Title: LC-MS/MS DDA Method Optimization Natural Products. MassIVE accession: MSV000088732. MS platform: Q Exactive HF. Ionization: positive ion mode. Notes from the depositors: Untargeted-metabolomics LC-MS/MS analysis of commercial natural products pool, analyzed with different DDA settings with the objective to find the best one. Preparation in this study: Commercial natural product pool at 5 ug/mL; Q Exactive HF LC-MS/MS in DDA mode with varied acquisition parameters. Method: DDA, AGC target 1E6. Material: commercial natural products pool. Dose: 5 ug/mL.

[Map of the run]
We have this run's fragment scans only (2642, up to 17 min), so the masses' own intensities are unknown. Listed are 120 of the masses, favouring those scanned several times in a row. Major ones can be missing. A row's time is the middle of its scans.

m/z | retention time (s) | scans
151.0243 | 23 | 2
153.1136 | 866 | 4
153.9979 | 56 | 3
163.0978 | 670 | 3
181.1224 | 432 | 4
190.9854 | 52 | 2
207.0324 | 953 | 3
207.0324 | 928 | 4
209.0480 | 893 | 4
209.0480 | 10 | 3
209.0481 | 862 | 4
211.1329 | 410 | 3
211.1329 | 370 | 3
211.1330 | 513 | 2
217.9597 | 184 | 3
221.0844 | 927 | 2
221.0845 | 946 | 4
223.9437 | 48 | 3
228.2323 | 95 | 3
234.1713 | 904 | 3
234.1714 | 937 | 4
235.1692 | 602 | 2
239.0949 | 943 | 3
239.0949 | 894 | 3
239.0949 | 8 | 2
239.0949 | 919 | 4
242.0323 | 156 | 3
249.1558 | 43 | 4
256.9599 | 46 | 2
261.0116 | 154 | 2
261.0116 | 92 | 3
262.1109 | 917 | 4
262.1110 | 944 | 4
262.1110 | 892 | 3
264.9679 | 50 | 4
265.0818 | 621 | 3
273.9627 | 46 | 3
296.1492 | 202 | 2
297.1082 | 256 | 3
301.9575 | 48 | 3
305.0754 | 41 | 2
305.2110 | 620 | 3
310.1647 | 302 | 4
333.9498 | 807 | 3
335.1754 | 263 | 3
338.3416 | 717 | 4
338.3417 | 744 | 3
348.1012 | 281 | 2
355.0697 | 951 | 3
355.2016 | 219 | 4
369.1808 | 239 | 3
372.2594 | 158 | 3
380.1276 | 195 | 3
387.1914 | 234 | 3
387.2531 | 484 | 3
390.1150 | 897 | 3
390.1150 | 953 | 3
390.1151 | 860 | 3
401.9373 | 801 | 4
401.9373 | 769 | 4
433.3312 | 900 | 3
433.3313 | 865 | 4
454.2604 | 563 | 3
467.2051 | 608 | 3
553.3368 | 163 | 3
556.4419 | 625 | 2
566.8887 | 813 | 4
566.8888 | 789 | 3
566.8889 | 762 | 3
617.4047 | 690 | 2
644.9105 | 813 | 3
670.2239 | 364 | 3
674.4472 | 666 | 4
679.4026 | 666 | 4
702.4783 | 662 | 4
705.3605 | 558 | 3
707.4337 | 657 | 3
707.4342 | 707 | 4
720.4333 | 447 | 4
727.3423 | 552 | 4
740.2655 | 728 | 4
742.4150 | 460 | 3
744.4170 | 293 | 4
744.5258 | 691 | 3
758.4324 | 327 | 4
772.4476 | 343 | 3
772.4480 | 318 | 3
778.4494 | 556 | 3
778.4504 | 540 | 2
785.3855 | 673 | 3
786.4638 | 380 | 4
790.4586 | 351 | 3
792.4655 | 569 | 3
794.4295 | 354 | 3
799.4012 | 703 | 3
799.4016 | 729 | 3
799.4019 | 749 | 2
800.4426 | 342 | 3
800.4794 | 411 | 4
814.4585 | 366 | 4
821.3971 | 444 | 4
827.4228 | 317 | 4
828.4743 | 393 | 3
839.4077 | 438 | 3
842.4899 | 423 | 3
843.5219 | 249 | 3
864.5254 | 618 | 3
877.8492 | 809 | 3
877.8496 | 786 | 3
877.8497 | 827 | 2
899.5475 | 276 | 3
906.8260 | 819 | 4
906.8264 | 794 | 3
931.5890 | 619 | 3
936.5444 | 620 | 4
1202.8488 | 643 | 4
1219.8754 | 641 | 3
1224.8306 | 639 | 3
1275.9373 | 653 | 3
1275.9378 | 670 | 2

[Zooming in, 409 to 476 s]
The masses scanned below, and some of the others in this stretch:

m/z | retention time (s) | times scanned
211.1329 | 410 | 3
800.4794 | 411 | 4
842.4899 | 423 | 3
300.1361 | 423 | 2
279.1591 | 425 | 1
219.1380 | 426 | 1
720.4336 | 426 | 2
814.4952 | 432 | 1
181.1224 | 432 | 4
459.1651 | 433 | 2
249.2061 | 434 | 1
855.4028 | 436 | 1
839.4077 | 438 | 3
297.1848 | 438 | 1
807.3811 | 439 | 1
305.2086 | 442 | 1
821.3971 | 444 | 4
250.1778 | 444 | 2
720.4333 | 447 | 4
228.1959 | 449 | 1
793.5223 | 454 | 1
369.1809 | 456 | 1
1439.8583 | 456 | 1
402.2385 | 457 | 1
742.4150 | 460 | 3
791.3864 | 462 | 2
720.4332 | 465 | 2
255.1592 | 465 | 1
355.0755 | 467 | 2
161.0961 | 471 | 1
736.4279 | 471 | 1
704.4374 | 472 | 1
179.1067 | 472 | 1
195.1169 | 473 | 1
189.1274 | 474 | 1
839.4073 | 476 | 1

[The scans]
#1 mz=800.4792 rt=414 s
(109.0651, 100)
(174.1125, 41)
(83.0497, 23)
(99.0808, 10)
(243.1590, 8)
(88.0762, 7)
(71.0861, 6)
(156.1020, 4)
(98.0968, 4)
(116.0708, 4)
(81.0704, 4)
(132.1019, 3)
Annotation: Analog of Turimycin H-5 (COC1C(O)CC(=O)OC(C)CC=CC=CC(O)C(C)CC(CC=O)C1OC1OC(C)C(OC2CC(C)(O)C(OC(=O)CC(C)C)C(C)O2)C(N(C)C)C1O); mass difference +14.0157, +CH2. Formula C41H69NO14, [M+H]+. Most simply one more CH2 (methylated form or homolog), position undetermined.
Peak assignments: 243.1590: C13H23O4+; 174.1125: C8H16NO3+; 156.1020: C8H14NO2+; 132.1019: C6H14NO2+; 116.0708: C5H10NO2+; 109.0651: C7H9O+; 99.0808: C6H11O+; 98.0968: C6H12N+; 88.0762: C4H10NO+; 83.0497: C5H7O+; 81.0704: C6H9+; 71.0861: C5H11+

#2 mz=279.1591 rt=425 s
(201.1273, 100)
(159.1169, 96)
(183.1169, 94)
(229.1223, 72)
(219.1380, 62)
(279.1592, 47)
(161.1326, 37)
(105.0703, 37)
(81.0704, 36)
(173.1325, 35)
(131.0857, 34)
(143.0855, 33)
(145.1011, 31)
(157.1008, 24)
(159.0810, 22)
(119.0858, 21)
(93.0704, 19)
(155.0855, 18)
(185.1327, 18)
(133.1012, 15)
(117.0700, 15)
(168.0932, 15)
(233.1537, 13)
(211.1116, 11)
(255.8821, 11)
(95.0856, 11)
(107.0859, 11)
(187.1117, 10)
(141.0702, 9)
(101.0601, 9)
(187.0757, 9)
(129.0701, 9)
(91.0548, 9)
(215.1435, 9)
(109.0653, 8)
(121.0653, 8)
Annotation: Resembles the [M+H]+ spectrum of Burrodin (C=C1C(=O)OC2CC(C)C3C(O)CC(=O)C3(C)CC12, m/z 265.1434); the precursor differs by +CH2. Ion C16H23O4+, neutral C16H22O4. The link is tentative.
Peak assignments: 279.1592: C16H23O4+ precursor; 233.1537: C15H21O2+; 229.1223: C15H17O2+; 219.1380: C14H19O2+; 215.1435: C15H19O+; 211.1116: C15H15O+; 201.1273: C14H17O+; 187.1117: C13H15O+; 183.1169: C14H15+; 173.1325: C13H17+; 168.0932: C13H12+•; 161.1326: C12H17+; 159.1169: C12H15+; 159.0810: C11H11O+; 157.1008: C12H13+; 145.1011: C11H13+; 143.0855: C11H11+; 133.1012: C10H13+; 131.0857: C10H11+; 121.0653: C8H9O+; 119.0858: C9H11+; 117.0700: C9H9+; 109.0653: C7H9O+; 107.0859: C8H11+; 105.0703: C8H9+; 95.0856: C7H11+; 93.0704: C7H9+; 81.0704: C6H9+

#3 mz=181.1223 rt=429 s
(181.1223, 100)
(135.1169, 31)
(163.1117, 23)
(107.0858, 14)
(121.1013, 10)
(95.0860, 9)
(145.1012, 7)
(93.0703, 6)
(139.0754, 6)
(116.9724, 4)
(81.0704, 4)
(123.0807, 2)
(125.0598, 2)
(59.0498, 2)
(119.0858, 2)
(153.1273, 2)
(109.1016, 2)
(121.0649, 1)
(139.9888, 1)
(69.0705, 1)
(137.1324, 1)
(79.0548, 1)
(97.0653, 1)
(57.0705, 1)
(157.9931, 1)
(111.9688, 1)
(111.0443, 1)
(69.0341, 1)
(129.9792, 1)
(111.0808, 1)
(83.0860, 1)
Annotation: C11H16O2, seen as [M+H]+. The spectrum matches Dihydroactinidiolide, CC1(C)CCCC2(C)OC(=O)C=C12 (MSI level 2). (Benzofurans).
Peak assignments: 181.1223: C11H17O2+ precursor; 163.1117: C11H15O+; 153.1273: C10H17O+; 145.1012: C11H13+; 139.0754: C8H11O2+; 137.1324: C10H17+; 135.1169: C10H15+; 125.0598: C7H9O2+; 123.0807: C8H11O+; 121.1013: C9H13+; 121.0649: C8H9O+; 119.0858: C9H11+; 111.0443: C6H7O2+; 109.1016: C8H13+; 107.0858: C8H11+; 97.0653: C6H9O+; 95.0860: C7H11+; 93.0703: C7H9+; 83.0860: C6H11+; 81.0704: C6H9+; 79.0548: C6H7+; 69.0705: C5H9+; 69.0341: C4H5O+; 59.0498: C3H7O+; 57.0705: C4H9+

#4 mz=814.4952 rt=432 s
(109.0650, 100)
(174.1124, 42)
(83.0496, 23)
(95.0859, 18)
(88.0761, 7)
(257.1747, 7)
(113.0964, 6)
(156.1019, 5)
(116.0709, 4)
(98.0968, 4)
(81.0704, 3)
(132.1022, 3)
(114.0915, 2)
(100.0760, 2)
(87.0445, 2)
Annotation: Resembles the [M+H]+ spectrum of Turimycin H-5 (COC1C(O)CC(=O)OC(C)CC=CC=CC(O)C(C)CC(CC=O)C1OC1OC(C)C(OC2CC(C)(O)C(OC(=O)CC(C)C)C(C)O2)C(N(C)C)C1O, m/z 786.4634); the precursor differs by +C2H4. That gives C42H71NO14 ([M+H]+).
Peak assignments: 257.1747: C14H25O4+; 174.1124: C8H16NO3+; 156.1019: C8H14NO2+; 132.1022: C6H14NO2+; 116.0709: C5H10NO2+; 114.0915: C6H12NO+; 113.0964: C7H13O+; 109.0650: C7H9O+; 100.0760: C5H10NO+; 98.0968: C6H12N+; 88.0761: C4H10NO+; 87.0445: C4H7O2+; 83.0496: C5H7O+; 81.0704: C6H9+

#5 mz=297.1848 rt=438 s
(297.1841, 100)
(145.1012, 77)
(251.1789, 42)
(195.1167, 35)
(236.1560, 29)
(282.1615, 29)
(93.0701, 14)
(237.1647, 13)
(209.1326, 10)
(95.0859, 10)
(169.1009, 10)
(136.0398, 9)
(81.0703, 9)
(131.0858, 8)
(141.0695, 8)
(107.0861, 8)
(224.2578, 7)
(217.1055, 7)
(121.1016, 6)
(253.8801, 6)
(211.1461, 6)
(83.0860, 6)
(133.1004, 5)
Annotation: Ion formula C20H25O2+; adduct and structure open. Confidence 1.00. Class: Prenol lipids.
Peak assignments: 297.1841: C20H25O2+ precursor; 282.1615: C19H22O2+•; 251.1789: C19H23+; 237.1647: C18H21+; 236.1560: C18H20+•; 209.1326: C16H17+; 195.1167: C15H15+; 169.1009: C13H13+; 145.1012: C11H13+; 141.0695: C11H9+; 133.1004: C10H13+; 131.0858: C10H11+; 121.1016: C9H13+; 107.0861: C8H11+; 95.0859: C7H11+; 93.0701: C7H9+; 83.0860: C6H11+; 81.0703: C6H9+

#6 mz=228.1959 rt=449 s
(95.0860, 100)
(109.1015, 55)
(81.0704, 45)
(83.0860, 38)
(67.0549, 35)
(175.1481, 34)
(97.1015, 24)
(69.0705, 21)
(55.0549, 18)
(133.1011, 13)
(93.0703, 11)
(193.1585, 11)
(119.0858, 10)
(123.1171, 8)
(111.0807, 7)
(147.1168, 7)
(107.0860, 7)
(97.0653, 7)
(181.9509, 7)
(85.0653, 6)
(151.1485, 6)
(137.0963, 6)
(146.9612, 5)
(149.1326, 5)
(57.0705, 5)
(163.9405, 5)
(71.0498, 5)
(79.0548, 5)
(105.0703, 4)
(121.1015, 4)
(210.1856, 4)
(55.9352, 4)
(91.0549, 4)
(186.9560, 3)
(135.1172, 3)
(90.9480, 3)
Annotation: Ion formula C13H26NO2+; adduct and structure open. Confidence 1.00. Class: Fatty Acyls.
Peak assignments: 210.1856: C13H24NO+; 193.1585: C13H21O+; 175.1481: C13H19+; 151.1485: C11H19+; 149.1326: C11H17+; 147.1168: C11H15+; 133.1011: C10H13+; 123.1171: C9H15+; 121.1015: C9H13+; 119.0858: C9H11+; 111.0807: C7H11O+; 109.1015: C8H13+; 107.0860: C8H11+; 105.0703: C8H9+; 97.1015: C7H13+; 97.0653: C6H9O+; 95.0860: C7H11+; 93.0703: C7H9+; 85.0653: C5H9O+; 83.0860: C6H11+; 81.0704: C6H9+; 79.0548: C6H7+; 71.0498: C4H7O+; 69.0705: C5H9+; 67.0549: C5H7+; 57.0705: C4H9+; 55.0549: C4H7+

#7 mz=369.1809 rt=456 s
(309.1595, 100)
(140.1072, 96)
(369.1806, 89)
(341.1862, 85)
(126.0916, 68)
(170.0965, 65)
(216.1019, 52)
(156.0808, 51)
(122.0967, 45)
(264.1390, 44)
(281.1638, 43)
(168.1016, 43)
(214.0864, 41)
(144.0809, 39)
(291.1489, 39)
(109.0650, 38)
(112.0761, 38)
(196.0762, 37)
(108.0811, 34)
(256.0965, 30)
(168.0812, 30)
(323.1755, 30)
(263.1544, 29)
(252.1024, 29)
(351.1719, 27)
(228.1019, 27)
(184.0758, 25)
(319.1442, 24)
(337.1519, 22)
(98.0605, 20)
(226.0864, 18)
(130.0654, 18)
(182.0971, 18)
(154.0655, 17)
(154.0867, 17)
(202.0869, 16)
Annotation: C21H25N2O4+; most likely C21H24N2O4 as [M+H]+. No structure assigned. Confidence 0.93.
Peak assignments: 369.1806: C21H25N2O4+ precursor; 341.1862: C20H25N2O3+; 323.1755: C20H23N2O2+; 319.1442: C20H19N2O2+; 309.1595: C19H21N2O2+; 291.1489: C19H19N2O+; 264.1390: C18H18NO+; 263.1544: C18H19N2+; 256.0965: C15H14NO3+; 252.1024: C16H14NO2+; 228.1019: C14H14NO2+; 226.0864: C14H12NO2+; 216.1019: C13H14NO2+; 214.0864: C13H12NO2+; 202.0869: C12H12NO2+; 196.0762: C13H10NO+; 184.0758: C12H10NO+; 182.0971: C13H12N+; 170.0965: C12H12N+; 168.1016: C9H14NO2+; 168.0812: C12H10N+; 156.0808: C11H10N+; 154.0867: C8H12NO2+; 154.0655: C11H8N+; 144.0809: C10H10N+; 140.1072: C8H14NO+; 130.0654: C9H8N+; 126.0916: C7H12NO+; 122.0967: C8H12N+; 112.0761: C6H10NO+; 109.0650: C7H9O+; 108.0811: C7H10N+; 98.0605: C5H8NO+

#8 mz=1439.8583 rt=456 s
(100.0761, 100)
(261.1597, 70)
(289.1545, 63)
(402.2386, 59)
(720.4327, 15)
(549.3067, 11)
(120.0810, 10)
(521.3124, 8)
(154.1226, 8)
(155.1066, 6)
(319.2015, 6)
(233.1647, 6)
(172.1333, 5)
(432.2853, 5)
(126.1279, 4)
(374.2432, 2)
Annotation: Ion formula C80H115N10O14+; adduct and structure open. Confidence 1.00. Class: Polypeptides.
Peak assignments: 432.2853: C24H38N3O4+; 402.2386: C22H32N3O4+; 319.2015: C18H27N2O3+; 289.1545: C16H21N2O3+; 261.1597: C15H21N2O2+; 233.1647: C14H21N2O+; 172.1333: C9H18NO2+; 155.1066: C9H15O2+; 154.1226: C9H16NO+; 120.0810: C8H10N+; 100.0761: C5H10NO+

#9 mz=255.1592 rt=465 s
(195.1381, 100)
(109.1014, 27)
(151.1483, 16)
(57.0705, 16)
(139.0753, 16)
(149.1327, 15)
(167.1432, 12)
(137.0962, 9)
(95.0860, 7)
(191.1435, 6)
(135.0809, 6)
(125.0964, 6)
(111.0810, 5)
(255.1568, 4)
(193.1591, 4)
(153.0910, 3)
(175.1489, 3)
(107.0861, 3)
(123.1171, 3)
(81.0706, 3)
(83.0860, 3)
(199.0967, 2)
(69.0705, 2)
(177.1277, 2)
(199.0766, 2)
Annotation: Ion formula C14H23O4+; adduct and structure open. Confidence 0.99.
Peak assignments: 255.1568: C14H23O4+ precursor; 195.1381: C12H19O2+; 191.1435: C13H19O+; 167.1432: C11H19O+; 151.1483: C11H19+; 149.1327: C11H17+; 139.0753: C8H11O2+; 137.0962: C9H13O+; 135.0809: C9H11O+; 125.0964: C8H13O+; 111.0810: C7H11O+; 109.1014: C8H13+; 95.0860: C7H11+; 57.0705: C4H9+

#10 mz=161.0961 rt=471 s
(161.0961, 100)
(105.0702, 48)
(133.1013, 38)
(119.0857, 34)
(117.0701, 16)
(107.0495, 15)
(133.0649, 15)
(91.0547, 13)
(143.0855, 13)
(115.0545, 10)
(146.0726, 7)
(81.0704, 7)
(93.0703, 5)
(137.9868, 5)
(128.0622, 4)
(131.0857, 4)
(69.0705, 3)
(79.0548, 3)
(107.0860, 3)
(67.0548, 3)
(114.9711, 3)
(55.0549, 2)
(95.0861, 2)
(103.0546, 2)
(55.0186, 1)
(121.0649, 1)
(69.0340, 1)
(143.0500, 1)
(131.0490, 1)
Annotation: Ion formula C11H13O+; adduct and structure open. Confidence 1.00.
Peak assignments: 161.0961: C11H13O+ precursor; 146.0726: C10H10O+•; 143.0855: C11H11+; 133.1013: C10H13+; 133.0649: C9H9O+; 131.0857: C10H11+; 119.0857: C9H11+; 117.0701: C9H9+; 115.0545: C9H7+; 107.0860: C8H11+; 107.0495: C7H7O+; 105.0702: C8H9+; 93.0703: C7H9+; 91.0547: C7H7+; 81.0704: C6H9+; 79.0548: C6H7+; 69.0705: C5H9+; 67.0548: C5H7+; 55.0549: C4H7+

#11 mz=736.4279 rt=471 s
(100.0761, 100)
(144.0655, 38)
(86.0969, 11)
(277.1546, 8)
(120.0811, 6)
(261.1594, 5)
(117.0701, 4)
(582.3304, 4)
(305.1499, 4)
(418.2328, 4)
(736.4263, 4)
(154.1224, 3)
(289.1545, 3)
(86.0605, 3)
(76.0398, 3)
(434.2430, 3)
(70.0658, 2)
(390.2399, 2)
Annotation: C40H58N5O8+; most likely C40H57N5O8 as [M+H]+. No structure assigned. Confidence 0.97.
Peak assignments: 736.4263: C40H58N5O8+ precursor; 277.1546: C15H21N2O3+; 261.1594: C15H21N2O2+; 144.0655: C6H10NO3+; 120.0811: C8H10N+; 117.0701: C9H9+; 100.0761: C5H10NO+; 86.0969: C5H12N+
Structure candidates, most likely first: CC(C)CC(NC(=O)C(CCc1ccccc1)NC(=O)C[N+]1([O-])CCOCC1)C(=O)NC(Cc1ccccc1)C(=O)NC(CC(C)C)C(=O)C1(C)CO1 as [M+H]+ (in silico) (0.12); CC(C)CC(NC(=O)C(CCc1ccccc1)NC(=O)CN1CCOCC1)C(=O)NC(Cc1ccccc1)C(=O)NC(CC(C)C)C(=O)C1(CO)CO1 as [M+H]+ (0.04); COC(=O)C=CC(CC(C)C)NC(=O)C(Cc1ccccc1)NC(=O)C(CC(C)C)NC(=O)C(CCc1ccccc1)NC(=O)C[N+]1([O-])CCOCC1 as [M+H]+ (in silico) (0.03); CC(C)CC(NC(=O)C(CCc1ccccc1)NC(=O)C[N+]1([O-])CCOCC1)C(=O)NC(Cc1ccccc1)C(=O)NC(CC(C)C)C(=O)C(C)(O)CO as [M+H-H2O]+ (in silico) (0.03); something else (0.78)

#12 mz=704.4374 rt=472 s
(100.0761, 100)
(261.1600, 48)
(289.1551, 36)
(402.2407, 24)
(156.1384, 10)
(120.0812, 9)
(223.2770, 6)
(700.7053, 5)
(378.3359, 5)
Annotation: C40H58N5O6+; most likely C40H57N5O6 as [M+H]+. No structure assigned. Confidence 0.95. Class: Polypeptides.
Peak assignments: 289.1551: C16H21N2O3+; 261.1600: C15H21N2O2+; 156.1384: C9H18NO+; 120.0812: C8H10N+; 100.0761: C5H10NO+
Structure candidates, most likely first: C=C(C)C(=O)C(CC(C)C)NC(=O)C(Cc1ccccc1)NC(=O)C(CC(C)C)NC(=O)C(CCc1ccccc1)NC(=O)CN1CCOCC1 as [M+H]+ (0.46); CC(C)CC(NC(=O)C(CCc1ccccc1)NC(=O)CN1CCOCC1)C(=O)NC(Cc1ccccc1)C(=O)NC(CC(C)C)C(=O)C(C)(C)O as [M+H-H2O]+ (0.14); something else (0.40)

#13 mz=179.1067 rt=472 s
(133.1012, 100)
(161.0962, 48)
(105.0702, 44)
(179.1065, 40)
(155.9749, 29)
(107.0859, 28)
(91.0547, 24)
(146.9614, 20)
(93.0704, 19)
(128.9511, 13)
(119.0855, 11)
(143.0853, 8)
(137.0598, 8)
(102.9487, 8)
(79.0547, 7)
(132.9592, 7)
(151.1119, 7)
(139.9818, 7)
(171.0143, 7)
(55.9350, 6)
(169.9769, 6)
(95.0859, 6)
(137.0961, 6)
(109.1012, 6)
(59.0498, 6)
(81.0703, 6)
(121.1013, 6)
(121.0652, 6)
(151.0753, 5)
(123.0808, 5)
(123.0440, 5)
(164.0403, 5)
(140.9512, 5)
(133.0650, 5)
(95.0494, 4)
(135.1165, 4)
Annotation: Ion formula C11H15O2+; adduct and structure open. Confidence 1.00.
Peak assignments: 179.1065: C11H15O2+ precursor; 161.0962: C11H13O+; 151.1119: C10H15O+; 151.0753: C9H11O2+; 143.0853: C11H11+; 137.0961: C9H13O+; 137.0598: C8H9O2+; 135.1165: C10H15+; 133.1012: C10H13+; 133.0650: C9H9O+; 123.0808: C8H11O+; 123.0440: C7H7O2+; 121.1013: C9H13+; 121.0652: C8H9O+; 119.0855: C9H11+; 109.1012: C8H13+; 107.0859: C8H11+; 105.0702: C8H9+; 95.0859: C7H11+; 95.0494: C6H7O+; 93.0704: C7H9+; 91.0547: C7H7+; 81.0703: C6H9+; 79.0547: C6H7+; 59.0498: C3H7O+

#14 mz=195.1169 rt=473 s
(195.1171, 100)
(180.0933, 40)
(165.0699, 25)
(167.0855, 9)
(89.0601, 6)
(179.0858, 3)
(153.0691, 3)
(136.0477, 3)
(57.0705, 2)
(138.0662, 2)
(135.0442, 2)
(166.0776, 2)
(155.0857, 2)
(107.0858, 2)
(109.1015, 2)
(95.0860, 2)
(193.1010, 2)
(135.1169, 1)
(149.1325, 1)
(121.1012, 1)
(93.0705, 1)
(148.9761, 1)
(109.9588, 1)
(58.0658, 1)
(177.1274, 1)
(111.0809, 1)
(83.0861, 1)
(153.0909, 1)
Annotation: Ion formula C15H15+; adduct and structure open. Confidence 1.00.
Peak assignments: 195.1171: C15H15+ precursor; 180.0933: C14H12+•; 179.0858: C14H11+; 167.0855: C13H11+; 165.0699: C13H9+; 155.0857: C12H11+; 153.0691: C12H9+; 107.0858: C8H11+; 57.0705: C4H9+

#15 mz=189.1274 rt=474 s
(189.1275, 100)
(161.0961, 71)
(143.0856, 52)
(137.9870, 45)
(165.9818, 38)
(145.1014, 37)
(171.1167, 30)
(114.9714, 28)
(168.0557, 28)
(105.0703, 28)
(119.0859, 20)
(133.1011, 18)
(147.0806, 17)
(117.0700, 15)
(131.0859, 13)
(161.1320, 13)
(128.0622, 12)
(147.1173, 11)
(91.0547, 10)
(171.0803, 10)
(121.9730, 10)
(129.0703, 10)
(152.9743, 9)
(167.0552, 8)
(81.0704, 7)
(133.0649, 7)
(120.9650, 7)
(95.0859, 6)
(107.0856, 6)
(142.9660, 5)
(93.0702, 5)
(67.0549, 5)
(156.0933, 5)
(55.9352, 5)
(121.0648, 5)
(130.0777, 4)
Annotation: Ion formula C13H17O+; adduct and structure open. Confidence 1.00.
Peak assignments: 189.1275: C13H17O+ precursor; 171.1167: C13H15+; 161.1320: C12H17+; 161.0961: C11H13O+; 147.1173: C11H15+; 147.0806: C10H11O+; 145.1014: C11H13+; 143.0856: C11H11+; 133.1011: C10H13+; 133.0649: C9H9O+; 131.0859: C10H11+; 129.0703: C10H9+; 128.0622: C10H8+•; 121.0648: C8H9O+; 119.0859: C9H11+; 117.0700: C9H9+; 107.0856: C8H11+; 105.0703: C8H9+; 95.0859: C7H11+; 93.0702: C7H9+; 91.0547: C7H7+; 81.0704: C6H9+; 67.0549: C5H7+

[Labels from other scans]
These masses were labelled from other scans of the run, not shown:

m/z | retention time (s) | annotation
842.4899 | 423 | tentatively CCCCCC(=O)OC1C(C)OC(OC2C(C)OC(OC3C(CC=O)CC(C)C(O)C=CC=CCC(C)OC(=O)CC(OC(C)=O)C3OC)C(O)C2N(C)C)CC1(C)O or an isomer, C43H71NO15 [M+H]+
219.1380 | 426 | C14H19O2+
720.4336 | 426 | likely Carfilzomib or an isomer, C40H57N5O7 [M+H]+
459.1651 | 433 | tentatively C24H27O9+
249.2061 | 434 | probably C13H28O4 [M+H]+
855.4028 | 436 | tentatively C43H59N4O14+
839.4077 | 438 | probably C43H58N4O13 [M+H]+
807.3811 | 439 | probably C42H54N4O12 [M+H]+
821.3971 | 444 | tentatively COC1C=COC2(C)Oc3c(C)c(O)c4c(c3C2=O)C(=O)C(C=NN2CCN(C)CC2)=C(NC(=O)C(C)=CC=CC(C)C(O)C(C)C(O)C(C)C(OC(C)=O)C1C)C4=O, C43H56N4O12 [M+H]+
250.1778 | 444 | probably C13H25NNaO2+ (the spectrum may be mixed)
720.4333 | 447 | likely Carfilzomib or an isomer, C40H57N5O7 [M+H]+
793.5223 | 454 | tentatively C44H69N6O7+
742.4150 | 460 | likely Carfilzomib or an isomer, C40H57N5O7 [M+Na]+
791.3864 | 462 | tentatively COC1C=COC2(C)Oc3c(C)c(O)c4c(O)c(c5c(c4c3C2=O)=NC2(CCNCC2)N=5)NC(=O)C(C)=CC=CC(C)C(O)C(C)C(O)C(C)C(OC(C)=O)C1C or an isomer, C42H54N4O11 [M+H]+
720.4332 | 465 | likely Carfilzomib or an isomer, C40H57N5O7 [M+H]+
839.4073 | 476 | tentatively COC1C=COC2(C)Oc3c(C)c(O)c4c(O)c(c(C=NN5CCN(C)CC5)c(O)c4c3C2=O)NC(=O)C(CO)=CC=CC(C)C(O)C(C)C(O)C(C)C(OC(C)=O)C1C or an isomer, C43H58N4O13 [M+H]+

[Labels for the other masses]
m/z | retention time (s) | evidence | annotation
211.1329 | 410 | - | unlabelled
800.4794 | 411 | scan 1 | probably C41H69NO14 [M+H]+
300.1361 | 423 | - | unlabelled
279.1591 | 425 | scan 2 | probably C16H22O4 [M+H]+
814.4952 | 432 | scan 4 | probably C42H71NO14 [M+H]+
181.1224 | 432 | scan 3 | putatively Dihydroactinidiolide, C11H16O2 [M+H]+
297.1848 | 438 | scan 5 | C20H25O2+
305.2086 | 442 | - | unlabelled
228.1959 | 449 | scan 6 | C13H26NO2+
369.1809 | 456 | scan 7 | probably C21H24N2O4 [M+H]+
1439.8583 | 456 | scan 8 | C80H115N10O14+
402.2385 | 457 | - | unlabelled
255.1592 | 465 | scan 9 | C14H23O4+
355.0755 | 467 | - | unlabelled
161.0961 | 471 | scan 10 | C11H13O+
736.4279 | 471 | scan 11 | probably C40H57N5O8 [M+H]+
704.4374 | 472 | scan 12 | probably C40H57N5O6 [M+H]+
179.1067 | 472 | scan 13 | C11H15O2+
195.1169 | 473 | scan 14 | C15H15+
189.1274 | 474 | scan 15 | C13H17O+